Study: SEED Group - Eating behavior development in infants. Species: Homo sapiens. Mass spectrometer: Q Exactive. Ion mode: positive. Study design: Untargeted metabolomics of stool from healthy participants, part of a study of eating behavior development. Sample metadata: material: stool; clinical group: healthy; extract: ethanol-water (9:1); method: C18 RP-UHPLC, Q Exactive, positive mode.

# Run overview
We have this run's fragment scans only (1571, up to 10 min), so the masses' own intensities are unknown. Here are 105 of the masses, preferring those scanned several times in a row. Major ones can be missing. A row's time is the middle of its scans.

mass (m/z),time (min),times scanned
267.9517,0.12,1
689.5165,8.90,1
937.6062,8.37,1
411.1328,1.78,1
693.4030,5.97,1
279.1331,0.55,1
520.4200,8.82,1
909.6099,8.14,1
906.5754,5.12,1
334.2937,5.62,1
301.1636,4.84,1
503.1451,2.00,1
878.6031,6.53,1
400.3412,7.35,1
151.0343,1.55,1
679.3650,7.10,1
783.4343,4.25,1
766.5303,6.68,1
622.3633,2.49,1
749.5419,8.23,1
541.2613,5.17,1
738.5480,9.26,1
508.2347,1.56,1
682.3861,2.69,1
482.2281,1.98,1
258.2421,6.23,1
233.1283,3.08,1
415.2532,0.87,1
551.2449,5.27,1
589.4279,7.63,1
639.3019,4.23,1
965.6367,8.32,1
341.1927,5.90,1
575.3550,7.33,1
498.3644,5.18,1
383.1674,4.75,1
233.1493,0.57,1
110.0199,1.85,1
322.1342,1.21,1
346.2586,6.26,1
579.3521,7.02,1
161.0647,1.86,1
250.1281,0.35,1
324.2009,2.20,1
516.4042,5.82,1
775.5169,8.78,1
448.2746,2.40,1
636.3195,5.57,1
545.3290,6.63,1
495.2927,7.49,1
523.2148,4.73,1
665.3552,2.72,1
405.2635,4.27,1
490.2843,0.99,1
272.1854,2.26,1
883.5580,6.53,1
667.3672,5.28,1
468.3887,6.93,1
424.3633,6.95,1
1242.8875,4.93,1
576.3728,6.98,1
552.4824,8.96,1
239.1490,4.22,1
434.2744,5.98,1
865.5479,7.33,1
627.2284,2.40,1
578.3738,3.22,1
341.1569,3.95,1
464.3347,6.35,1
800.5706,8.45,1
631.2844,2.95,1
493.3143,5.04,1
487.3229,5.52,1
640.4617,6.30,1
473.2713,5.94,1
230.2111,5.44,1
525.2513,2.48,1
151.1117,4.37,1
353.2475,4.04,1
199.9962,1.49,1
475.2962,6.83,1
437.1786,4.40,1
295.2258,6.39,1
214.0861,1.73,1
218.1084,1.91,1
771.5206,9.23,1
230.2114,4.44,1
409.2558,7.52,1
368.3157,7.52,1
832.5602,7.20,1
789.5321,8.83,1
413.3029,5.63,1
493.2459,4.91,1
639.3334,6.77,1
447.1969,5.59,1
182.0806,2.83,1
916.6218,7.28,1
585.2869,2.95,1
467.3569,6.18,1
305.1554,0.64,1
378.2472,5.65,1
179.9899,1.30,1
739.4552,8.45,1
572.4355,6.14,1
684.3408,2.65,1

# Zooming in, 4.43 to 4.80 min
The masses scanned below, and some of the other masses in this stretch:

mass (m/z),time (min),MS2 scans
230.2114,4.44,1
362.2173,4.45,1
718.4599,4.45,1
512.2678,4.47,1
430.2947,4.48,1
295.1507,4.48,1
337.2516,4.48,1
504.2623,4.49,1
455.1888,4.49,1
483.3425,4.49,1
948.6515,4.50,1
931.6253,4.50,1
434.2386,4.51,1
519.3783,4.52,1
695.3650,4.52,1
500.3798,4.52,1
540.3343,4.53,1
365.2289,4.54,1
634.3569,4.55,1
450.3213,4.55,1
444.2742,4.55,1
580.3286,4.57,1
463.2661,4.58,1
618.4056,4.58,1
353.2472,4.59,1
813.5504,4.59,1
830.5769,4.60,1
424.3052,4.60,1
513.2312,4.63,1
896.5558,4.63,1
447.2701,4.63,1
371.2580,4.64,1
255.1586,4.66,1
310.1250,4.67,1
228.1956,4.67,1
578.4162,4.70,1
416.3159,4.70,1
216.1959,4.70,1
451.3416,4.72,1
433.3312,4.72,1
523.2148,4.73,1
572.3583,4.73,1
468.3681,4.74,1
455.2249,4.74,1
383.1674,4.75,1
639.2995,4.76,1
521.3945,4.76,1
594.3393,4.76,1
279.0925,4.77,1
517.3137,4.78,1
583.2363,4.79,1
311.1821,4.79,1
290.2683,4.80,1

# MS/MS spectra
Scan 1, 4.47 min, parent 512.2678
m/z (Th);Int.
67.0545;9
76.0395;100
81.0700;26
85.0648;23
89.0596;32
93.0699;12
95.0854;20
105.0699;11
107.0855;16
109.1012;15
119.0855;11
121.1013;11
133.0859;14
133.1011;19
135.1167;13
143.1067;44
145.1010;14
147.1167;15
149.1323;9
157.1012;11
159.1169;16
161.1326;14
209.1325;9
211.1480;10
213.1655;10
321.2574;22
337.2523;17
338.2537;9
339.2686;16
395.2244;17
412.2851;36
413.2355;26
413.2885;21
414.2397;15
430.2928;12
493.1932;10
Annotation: Ion formula C26H42NO7S+; adduct and structure open. (p = 0.92). Class: Steroids and steroid derivatives.
Ranked candidates: CC(CCC(=O)NCC(=O)O)C1CCC2C3CC=C4CC(OS(=O)(=O)O)CCC4(C)C3CCC12C as [M+H]+ 0.11; CC(CCC(=O)NCC(=O)O)C1CCC2C3C(O)CC4CC(OS(=O)(=O)O)CCC4(C)C3CCC12C as [M+H-H2O]+ 0.04; something else 0.85

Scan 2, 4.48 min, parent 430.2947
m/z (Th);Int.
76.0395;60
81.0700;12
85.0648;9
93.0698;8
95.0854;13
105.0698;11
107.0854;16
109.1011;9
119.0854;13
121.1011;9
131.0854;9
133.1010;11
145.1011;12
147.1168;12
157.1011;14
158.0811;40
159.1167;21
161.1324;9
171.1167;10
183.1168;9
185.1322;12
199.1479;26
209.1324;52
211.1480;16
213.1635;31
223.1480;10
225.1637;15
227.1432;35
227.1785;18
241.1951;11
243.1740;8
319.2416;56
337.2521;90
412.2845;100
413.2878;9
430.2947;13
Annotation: Ion formula C26H40NO4+; adduct and structure open. (p = 1.00) Class: Steroids and steroid derivatives.

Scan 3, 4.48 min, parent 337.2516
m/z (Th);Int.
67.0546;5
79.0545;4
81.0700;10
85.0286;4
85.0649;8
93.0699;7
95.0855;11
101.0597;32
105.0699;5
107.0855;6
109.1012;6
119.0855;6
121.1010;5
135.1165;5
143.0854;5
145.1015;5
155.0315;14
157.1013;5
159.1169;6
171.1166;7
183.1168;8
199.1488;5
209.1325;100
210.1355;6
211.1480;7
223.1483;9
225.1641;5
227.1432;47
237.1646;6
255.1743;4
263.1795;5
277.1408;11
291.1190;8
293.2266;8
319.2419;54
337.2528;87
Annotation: Precursor loses H2O to 319.2419. Tentative composition C24H33O+. Possibly formed in the source. (p = 0.84)

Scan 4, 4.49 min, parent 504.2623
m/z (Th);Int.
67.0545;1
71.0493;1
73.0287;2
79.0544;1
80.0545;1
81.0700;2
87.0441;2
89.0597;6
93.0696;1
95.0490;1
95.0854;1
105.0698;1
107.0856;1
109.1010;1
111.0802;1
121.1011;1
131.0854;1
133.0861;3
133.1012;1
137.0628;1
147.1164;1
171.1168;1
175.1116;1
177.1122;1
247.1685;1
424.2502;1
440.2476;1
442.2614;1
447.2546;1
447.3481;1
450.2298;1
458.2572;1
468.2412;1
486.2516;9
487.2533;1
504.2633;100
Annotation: Precursor loses H2O to 486.2516, 2 H2O to 468.2412, 3 H2O to 450.2298. By mass alone: 107.0856 C8H11+, 89.0597 C4H9O2+, 87.0441 C4H7O2+, 81.0700 C6H9+, 73.0287 C3H5O2+. Possible markers: 89.0597 (polyethylene glycol unit). Formula candidates: C24H42NO8S+ 0.52. The first would be C24H41NO8S as [M+H]+.

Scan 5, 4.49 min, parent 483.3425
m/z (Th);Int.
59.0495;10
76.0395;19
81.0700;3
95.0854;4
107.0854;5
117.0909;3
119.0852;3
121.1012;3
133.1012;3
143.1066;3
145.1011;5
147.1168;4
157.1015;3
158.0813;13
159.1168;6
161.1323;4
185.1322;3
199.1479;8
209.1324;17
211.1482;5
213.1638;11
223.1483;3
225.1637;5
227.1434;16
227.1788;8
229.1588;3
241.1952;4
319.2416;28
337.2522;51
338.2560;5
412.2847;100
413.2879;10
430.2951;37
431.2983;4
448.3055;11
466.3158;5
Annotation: glycocholic acid, C26H43NO6, [M+NH4]+, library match (level 2). SMILES CC(CCC(=O)NCC(=O)O)C1CCC2C3C(O)CC4CC(O)CCC4(C)C3CC(O)C12C. Belongs to Lipids and lipid-like molecules > Steroids and steroid derivatives.

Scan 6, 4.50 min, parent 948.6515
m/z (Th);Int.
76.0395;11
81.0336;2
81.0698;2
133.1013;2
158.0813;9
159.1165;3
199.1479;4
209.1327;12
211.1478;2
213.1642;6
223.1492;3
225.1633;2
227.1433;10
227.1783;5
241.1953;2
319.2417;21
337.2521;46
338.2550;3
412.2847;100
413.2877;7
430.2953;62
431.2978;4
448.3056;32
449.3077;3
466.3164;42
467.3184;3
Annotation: Appears at about the same time as scan 5, and the two masses fit one molecule, C26H43NO6, as [M+NH4]+ there and [2M+NH4]+ here. Likely glycocholic acid, CC(CCC(=O)NCC(=O)O)C1CCC2C3C(O)CC4CC(O)CCC4(C)C3CC(O)C12C or a close isomer (C26H43NO6, [2M+NH4]+). (p = 0.85) Class: Steroids and steroid derivatives. This ion alone may not settle the call.

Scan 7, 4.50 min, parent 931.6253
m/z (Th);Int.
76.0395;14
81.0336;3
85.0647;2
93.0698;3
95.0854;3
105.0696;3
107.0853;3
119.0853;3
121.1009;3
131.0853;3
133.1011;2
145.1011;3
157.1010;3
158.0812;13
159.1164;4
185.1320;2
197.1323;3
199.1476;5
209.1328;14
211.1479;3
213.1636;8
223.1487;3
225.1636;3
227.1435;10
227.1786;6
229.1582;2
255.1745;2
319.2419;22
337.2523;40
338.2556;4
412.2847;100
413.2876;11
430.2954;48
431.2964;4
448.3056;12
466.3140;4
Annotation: Elutes with scan 5, and together they fit one molecule, C26H43NO6, as [M+NH4]+ there and [2M+H]+ here. The ion is then C52H87N2O12+.

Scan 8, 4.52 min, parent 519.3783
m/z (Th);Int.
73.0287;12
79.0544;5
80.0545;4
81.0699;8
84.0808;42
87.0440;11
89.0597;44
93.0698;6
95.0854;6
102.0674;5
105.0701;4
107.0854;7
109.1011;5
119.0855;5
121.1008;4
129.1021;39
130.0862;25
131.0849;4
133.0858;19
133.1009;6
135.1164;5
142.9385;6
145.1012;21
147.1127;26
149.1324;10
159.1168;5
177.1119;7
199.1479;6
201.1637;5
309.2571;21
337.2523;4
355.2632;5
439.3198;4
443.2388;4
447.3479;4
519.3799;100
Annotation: Likely formula C30H50N2O5 ([M+H]+, ion C30H51N2O5+). (p = 0.90).
Ranked candidates for C30H50N2O5 [M+H]+: CC(CCC(=O)NC(CCCCN)C(=O)O)C1CCC2C3CCC4CC(O)CCC4(C)C3CC(=O)C12C (in silico) 0.07; CC(=CCC(=O)NC(CCCCN)C(=O)O)C1CCC2C3C(O)CC4CC(O)CCC4(C)C3CCC12C (in silico) 0.04; CC(CCC(=O)NC(CCCCN)C(=O)O)C12CCC3C4C(O)CC5CC(O)CCC5(C)C4CCC31C2 0.03; something else 0.86

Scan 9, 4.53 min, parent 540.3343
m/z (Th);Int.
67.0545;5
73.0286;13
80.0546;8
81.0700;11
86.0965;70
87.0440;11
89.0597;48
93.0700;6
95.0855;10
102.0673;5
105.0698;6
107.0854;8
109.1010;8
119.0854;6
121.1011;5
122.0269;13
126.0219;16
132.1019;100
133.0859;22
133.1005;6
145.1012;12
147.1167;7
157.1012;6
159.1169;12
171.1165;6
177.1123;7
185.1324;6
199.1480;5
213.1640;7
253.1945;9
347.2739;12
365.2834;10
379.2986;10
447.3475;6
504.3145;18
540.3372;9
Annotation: Tentative composition C29H50NO6S+. (p = 0.70)

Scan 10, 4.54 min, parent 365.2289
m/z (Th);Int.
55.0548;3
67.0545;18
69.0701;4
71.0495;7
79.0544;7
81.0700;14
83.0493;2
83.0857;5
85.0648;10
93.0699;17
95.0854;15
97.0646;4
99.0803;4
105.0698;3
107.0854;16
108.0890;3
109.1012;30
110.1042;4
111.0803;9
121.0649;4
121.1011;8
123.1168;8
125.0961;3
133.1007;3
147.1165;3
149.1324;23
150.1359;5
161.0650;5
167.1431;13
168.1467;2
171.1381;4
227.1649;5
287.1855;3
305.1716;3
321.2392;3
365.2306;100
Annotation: Precursor loses CO2 to 321.2392. Tentative composition C19H34NaO5+. Possibly formed in the source. (p = 0.79)

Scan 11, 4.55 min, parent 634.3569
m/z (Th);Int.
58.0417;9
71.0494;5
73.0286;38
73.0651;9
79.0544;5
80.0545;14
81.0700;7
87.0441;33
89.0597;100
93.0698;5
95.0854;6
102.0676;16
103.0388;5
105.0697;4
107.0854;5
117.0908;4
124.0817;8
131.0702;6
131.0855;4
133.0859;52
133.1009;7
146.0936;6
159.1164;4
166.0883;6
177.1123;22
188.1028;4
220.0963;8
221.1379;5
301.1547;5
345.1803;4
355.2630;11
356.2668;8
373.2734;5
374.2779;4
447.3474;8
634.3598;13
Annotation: By mass alone: 89.0597 C4H9O2+, 87.0441 C4H7O2+, 81.0700 C6H9+, 73.0651 C4H9O+, 73.0286 C3H5O2+. Possible markers: 89.0597 (polyethylene glycol unit). Formula candidates: C34H52NO10+ 0.48.

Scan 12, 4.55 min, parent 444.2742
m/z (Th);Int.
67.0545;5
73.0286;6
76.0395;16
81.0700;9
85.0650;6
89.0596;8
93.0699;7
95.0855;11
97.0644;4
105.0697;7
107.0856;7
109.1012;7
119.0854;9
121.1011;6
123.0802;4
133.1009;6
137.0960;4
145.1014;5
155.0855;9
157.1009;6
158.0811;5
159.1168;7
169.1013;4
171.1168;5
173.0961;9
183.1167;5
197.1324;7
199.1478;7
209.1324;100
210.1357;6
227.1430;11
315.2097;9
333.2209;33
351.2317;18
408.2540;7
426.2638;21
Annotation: Ion formula C26H38NO5+; adduct and structure open. (p = 1.00) Class: Steroids and steroid derivatives.

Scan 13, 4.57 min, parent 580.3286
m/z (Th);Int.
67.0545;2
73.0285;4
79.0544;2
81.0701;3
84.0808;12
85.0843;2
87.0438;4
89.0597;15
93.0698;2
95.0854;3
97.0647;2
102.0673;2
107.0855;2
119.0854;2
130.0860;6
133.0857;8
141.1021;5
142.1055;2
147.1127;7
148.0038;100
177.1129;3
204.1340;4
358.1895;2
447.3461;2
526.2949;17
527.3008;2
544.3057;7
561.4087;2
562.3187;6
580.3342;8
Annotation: Likely formula C29H51NO7S ([M+Na]+, ion C29H51NNaO7S+). (p = 0.96) Class: Steroids and steroid derivatives.

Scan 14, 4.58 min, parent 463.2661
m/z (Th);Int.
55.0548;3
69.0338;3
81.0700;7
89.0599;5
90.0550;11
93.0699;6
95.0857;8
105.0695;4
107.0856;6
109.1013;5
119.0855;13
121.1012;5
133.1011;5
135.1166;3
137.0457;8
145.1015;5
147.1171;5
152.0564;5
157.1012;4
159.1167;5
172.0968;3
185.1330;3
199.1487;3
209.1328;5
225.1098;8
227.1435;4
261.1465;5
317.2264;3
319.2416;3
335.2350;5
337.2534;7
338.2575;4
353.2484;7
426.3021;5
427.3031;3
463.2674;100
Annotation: By mass alone: 119.0855 C9H11+, 107.0856 C8H11+, 95.0857 C7H11+, 90.0550 C3H8NO2+, 81.0700 C6H9+.

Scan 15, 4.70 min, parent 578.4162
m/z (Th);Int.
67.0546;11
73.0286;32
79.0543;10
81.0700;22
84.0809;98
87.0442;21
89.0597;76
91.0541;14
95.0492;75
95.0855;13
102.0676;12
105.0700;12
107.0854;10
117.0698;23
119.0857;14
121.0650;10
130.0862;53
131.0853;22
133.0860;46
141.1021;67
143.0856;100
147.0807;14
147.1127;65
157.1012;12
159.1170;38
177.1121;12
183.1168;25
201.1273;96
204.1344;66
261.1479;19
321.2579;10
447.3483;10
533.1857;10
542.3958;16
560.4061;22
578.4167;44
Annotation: Precursor loses H2O to 560.4061, 2 H2O to 542.3958. Likely formula C32H55N3O6 ([M+H]+, ion C32H56N3O6+). (p = 0.81). Class: Steroids and steroid derivatives.
Ranked candidates for C32H55N3O6 [M+H]+: CC(CCC(=O)NCC(=O)NC(CCCCN)C(=O)O)C1CCC2C3CCC4CC(O)CCC4(C)C3CC(O)C12C 0.39; CC(CCC(=O)NC(CCCCN)C(=O)NCC(=O)O)C1CCC2C3CCC4CC(O)CCC4(C)C3CC(O)C12C (in silico) 0.03; something else 0.58

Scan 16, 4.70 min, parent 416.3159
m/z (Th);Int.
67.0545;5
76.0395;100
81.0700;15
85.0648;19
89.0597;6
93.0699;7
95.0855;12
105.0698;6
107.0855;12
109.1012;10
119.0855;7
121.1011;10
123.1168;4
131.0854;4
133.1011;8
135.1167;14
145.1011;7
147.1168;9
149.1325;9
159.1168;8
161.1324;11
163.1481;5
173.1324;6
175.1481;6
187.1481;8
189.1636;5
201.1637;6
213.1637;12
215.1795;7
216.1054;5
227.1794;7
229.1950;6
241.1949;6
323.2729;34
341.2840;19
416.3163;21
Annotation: Ion formula C26H42NO3+; adduct and structure open. (p = 1.00) Class: Steroids and steroid derivatives.

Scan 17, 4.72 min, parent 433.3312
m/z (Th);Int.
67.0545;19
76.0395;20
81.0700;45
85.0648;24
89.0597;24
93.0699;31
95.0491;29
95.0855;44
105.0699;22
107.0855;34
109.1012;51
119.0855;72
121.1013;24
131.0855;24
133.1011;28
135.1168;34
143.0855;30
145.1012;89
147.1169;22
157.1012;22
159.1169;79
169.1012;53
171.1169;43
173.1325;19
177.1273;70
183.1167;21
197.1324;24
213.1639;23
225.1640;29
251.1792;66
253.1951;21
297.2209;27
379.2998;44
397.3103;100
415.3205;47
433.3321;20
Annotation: Ion formula C27H45O4+; adduct and structure open. (p = 0.99) Class: Steroids and steroid derivatives.

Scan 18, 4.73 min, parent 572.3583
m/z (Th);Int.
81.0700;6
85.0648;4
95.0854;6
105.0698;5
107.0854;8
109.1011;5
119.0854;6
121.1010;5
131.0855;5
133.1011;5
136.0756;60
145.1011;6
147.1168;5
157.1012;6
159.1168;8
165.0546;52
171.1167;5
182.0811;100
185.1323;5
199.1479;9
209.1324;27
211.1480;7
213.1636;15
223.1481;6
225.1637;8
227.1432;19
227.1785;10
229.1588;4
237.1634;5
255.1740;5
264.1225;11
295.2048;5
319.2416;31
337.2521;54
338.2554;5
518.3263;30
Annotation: Tyr-CA, C33H49NO7, [M+H]+, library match (level 2). SMILES C1C(O)C2C(CC(O)C3(C)C(C(C)CCC(=O)NC(Cc4ccc(O)cc4)C(=O)O)CCC23)C2(C)CCC(O)CC12

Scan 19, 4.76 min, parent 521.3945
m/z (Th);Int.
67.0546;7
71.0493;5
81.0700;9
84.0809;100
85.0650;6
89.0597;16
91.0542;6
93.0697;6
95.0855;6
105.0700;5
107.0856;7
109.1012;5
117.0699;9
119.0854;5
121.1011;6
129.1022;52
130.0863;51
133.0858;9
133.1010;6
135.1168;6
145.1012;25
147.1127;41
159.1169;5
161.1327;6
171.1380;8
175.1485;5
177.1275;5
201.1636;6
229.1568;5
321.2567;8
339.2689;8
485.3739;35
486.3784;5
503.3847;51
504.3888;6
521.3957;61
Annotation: Likely formula C30H52N2O5 ([M+H]+, ion C30H53N2O5+). (p = 0.96) Class: Steroids and steroid derivatives.

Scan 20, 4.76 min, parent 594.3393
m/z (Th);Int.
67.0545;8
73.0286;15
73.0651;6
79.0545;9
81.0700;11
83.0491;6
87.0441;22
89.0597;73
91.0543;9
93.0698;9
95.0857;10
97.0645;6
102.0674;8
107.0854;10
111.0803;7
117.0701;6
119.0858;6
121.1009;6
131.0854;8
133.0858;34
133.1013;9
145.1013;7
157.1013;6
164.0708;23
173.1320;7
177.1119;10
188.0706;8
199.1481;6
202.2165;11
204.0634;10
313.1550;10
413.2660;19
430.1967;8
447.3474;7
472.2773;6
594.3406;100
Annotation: Elutes with scan 18, and together they fit one molecule, C33H49NO7, as [M+H]+ there and [M+Na]+ here. The ion is then C33H49NNaO7+.

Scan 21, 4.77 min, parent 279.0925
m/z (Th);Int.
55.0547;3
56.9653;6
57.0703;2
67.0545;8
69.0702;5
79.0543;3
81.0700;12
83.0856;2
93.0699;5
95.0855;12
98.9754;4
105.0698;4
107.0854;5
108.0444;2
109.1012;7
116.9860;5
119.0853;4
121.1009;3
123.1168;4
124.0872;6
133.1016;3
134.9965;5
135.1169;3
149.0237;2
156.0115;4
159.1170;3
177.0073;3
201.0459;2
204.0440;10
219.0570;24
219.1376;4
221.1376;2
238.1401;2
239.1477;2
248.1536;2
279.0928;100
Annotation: Tentative composition C18H16OP+. This scan alone may not settle the call.

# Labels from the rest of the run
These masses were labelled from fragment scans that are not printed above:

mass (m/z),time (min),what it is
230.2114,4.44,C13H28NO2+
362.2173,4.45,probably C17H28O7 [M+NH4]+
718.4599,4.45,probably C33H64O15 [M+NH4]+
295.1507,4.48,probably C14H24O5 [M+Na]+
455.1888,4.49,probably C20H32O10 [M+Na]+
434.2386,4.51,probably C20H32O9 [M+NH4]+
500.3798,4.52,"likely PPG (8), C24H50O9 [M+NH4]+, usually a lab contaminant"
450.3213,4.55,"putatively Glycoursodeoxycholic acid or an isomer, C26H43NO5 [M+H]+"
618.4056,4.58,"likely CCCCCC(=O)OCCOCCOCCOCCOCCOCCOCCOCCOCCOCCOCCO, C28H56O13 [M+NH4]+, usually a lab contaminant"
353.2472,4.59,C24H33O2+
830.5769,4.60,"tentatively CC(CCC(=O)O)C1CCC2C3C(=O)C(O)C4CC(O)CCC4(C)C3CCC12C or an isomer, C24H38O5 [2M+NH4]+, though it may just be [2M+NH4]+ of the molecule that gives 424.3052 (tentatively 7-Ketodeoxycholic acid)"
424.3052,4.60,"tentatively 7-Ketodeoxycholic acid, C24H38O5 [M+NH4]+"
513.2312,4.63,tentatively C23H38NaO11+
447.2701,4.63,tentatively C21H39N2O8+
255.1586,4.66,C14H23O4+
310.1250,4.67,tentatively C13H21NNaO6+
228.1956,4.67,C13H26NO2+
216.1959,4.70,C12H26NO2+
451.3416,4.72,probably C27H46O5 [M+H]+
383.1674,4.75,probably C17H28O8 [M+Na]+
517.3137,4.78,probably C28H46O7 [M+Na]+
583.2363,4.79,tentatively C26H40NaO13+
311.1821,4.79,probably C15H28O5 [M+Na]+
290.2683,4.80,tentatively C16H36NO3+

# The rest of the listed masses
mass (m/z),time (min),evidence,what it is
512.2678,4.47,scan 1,C26H42NO7S+
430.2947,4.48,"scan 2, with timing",probably [M+H-2H2O]+ of the molecule that gives 483.3425 (putatively glycocholic acid)
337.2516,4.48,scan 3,tentatively C24H33O+
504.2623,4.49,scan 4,unknown
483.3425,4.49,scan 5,"putatively glycocholic acid, C26H43NO6 [M+NH4]+"
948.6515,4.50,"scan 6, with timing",probably [2M+NH4]+ of the molecule that gives 483.3425 (putatively glycocholic acid)
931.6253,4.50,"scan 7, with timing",probably [2M+H]+ of the molecule that gives 483.3425 (putatively glycocholic acid)
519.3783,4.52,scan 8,probably C30H50N2O5 [M+H]+
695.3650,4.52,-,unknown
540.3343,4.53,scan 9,tentatively C29H50NO6S+
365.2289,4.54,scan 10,tentatively C19H34NaO5+
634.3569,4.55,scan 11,unknown
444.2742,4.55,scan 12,C26H38NO5+
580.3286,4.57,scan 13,probably C29H51NO7S [M+Na]+
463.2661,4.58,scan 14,unknown
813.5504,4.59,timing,probably [2M+H]+ of the molecule that gives 424.3052 (tentatively 7-Ketodeoxycholic acid)
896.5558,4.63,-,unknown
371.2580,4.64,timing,probably [M+H-2H2O]+ of the molecule that gives 424.3052 (tentatively 7-Ketodeoxycholic acid)
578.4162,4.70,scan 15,probably C32H55N3O6 [M+H]+
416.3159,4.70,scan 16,C26H42NO3+
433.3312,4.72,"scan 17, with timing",probably [M+H-H2O]+ of the molecule that gives 451.3416 (C27H46O5)
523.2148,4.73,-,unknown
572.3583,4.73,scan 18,"putatively Tyr-CA, C33H49NO7 [M+H]+"
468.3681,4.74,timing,probably [M+NH4]+ of the molecule that gives 451.3416 (C27H46O5)
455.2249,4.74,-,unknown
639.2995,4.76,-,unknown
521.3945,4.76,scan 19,probably C30H52N2O5 [M+H]+
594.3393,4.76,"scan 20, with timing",probably [M+Na]+ of the molecule that gives 572.3583 (putatively Tyr-CA)
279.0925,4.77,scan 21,tentatively C18H16OP+

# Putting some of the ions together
- At 4.49 min, 4 masses probably come from one molecule, putatively glycocholic acid (C26H43NO6): 483.3425 [M+NH4]+, 430.2947 [M+H-2H2O]+, 931.6253 [2M+H]+ and 948.6515 [2M+NH4]+.
- At 4.60 min, 3 masses probably come from one molecule, tentatively 7-Ketodeoxycholic acid (C24H38O5): 424.3052 [M+NH4]+, 371.2580 [M+H-2H2O]+ and 813.5504 [2M+H]+.
- At 4.72 min, 3 masses probably come from one molecule, C27H46O5: 451.3416 [M+H]+, 468.3681 [M+NH4]+ and 433.3312 [M+H-H2O]+.
- At 4.73 min, 2 masses probably come from one molecule, putatively Tyr-CA (C33H49NO7): 572.3583 [M+H]+ and 594.3393 [M+Na]+.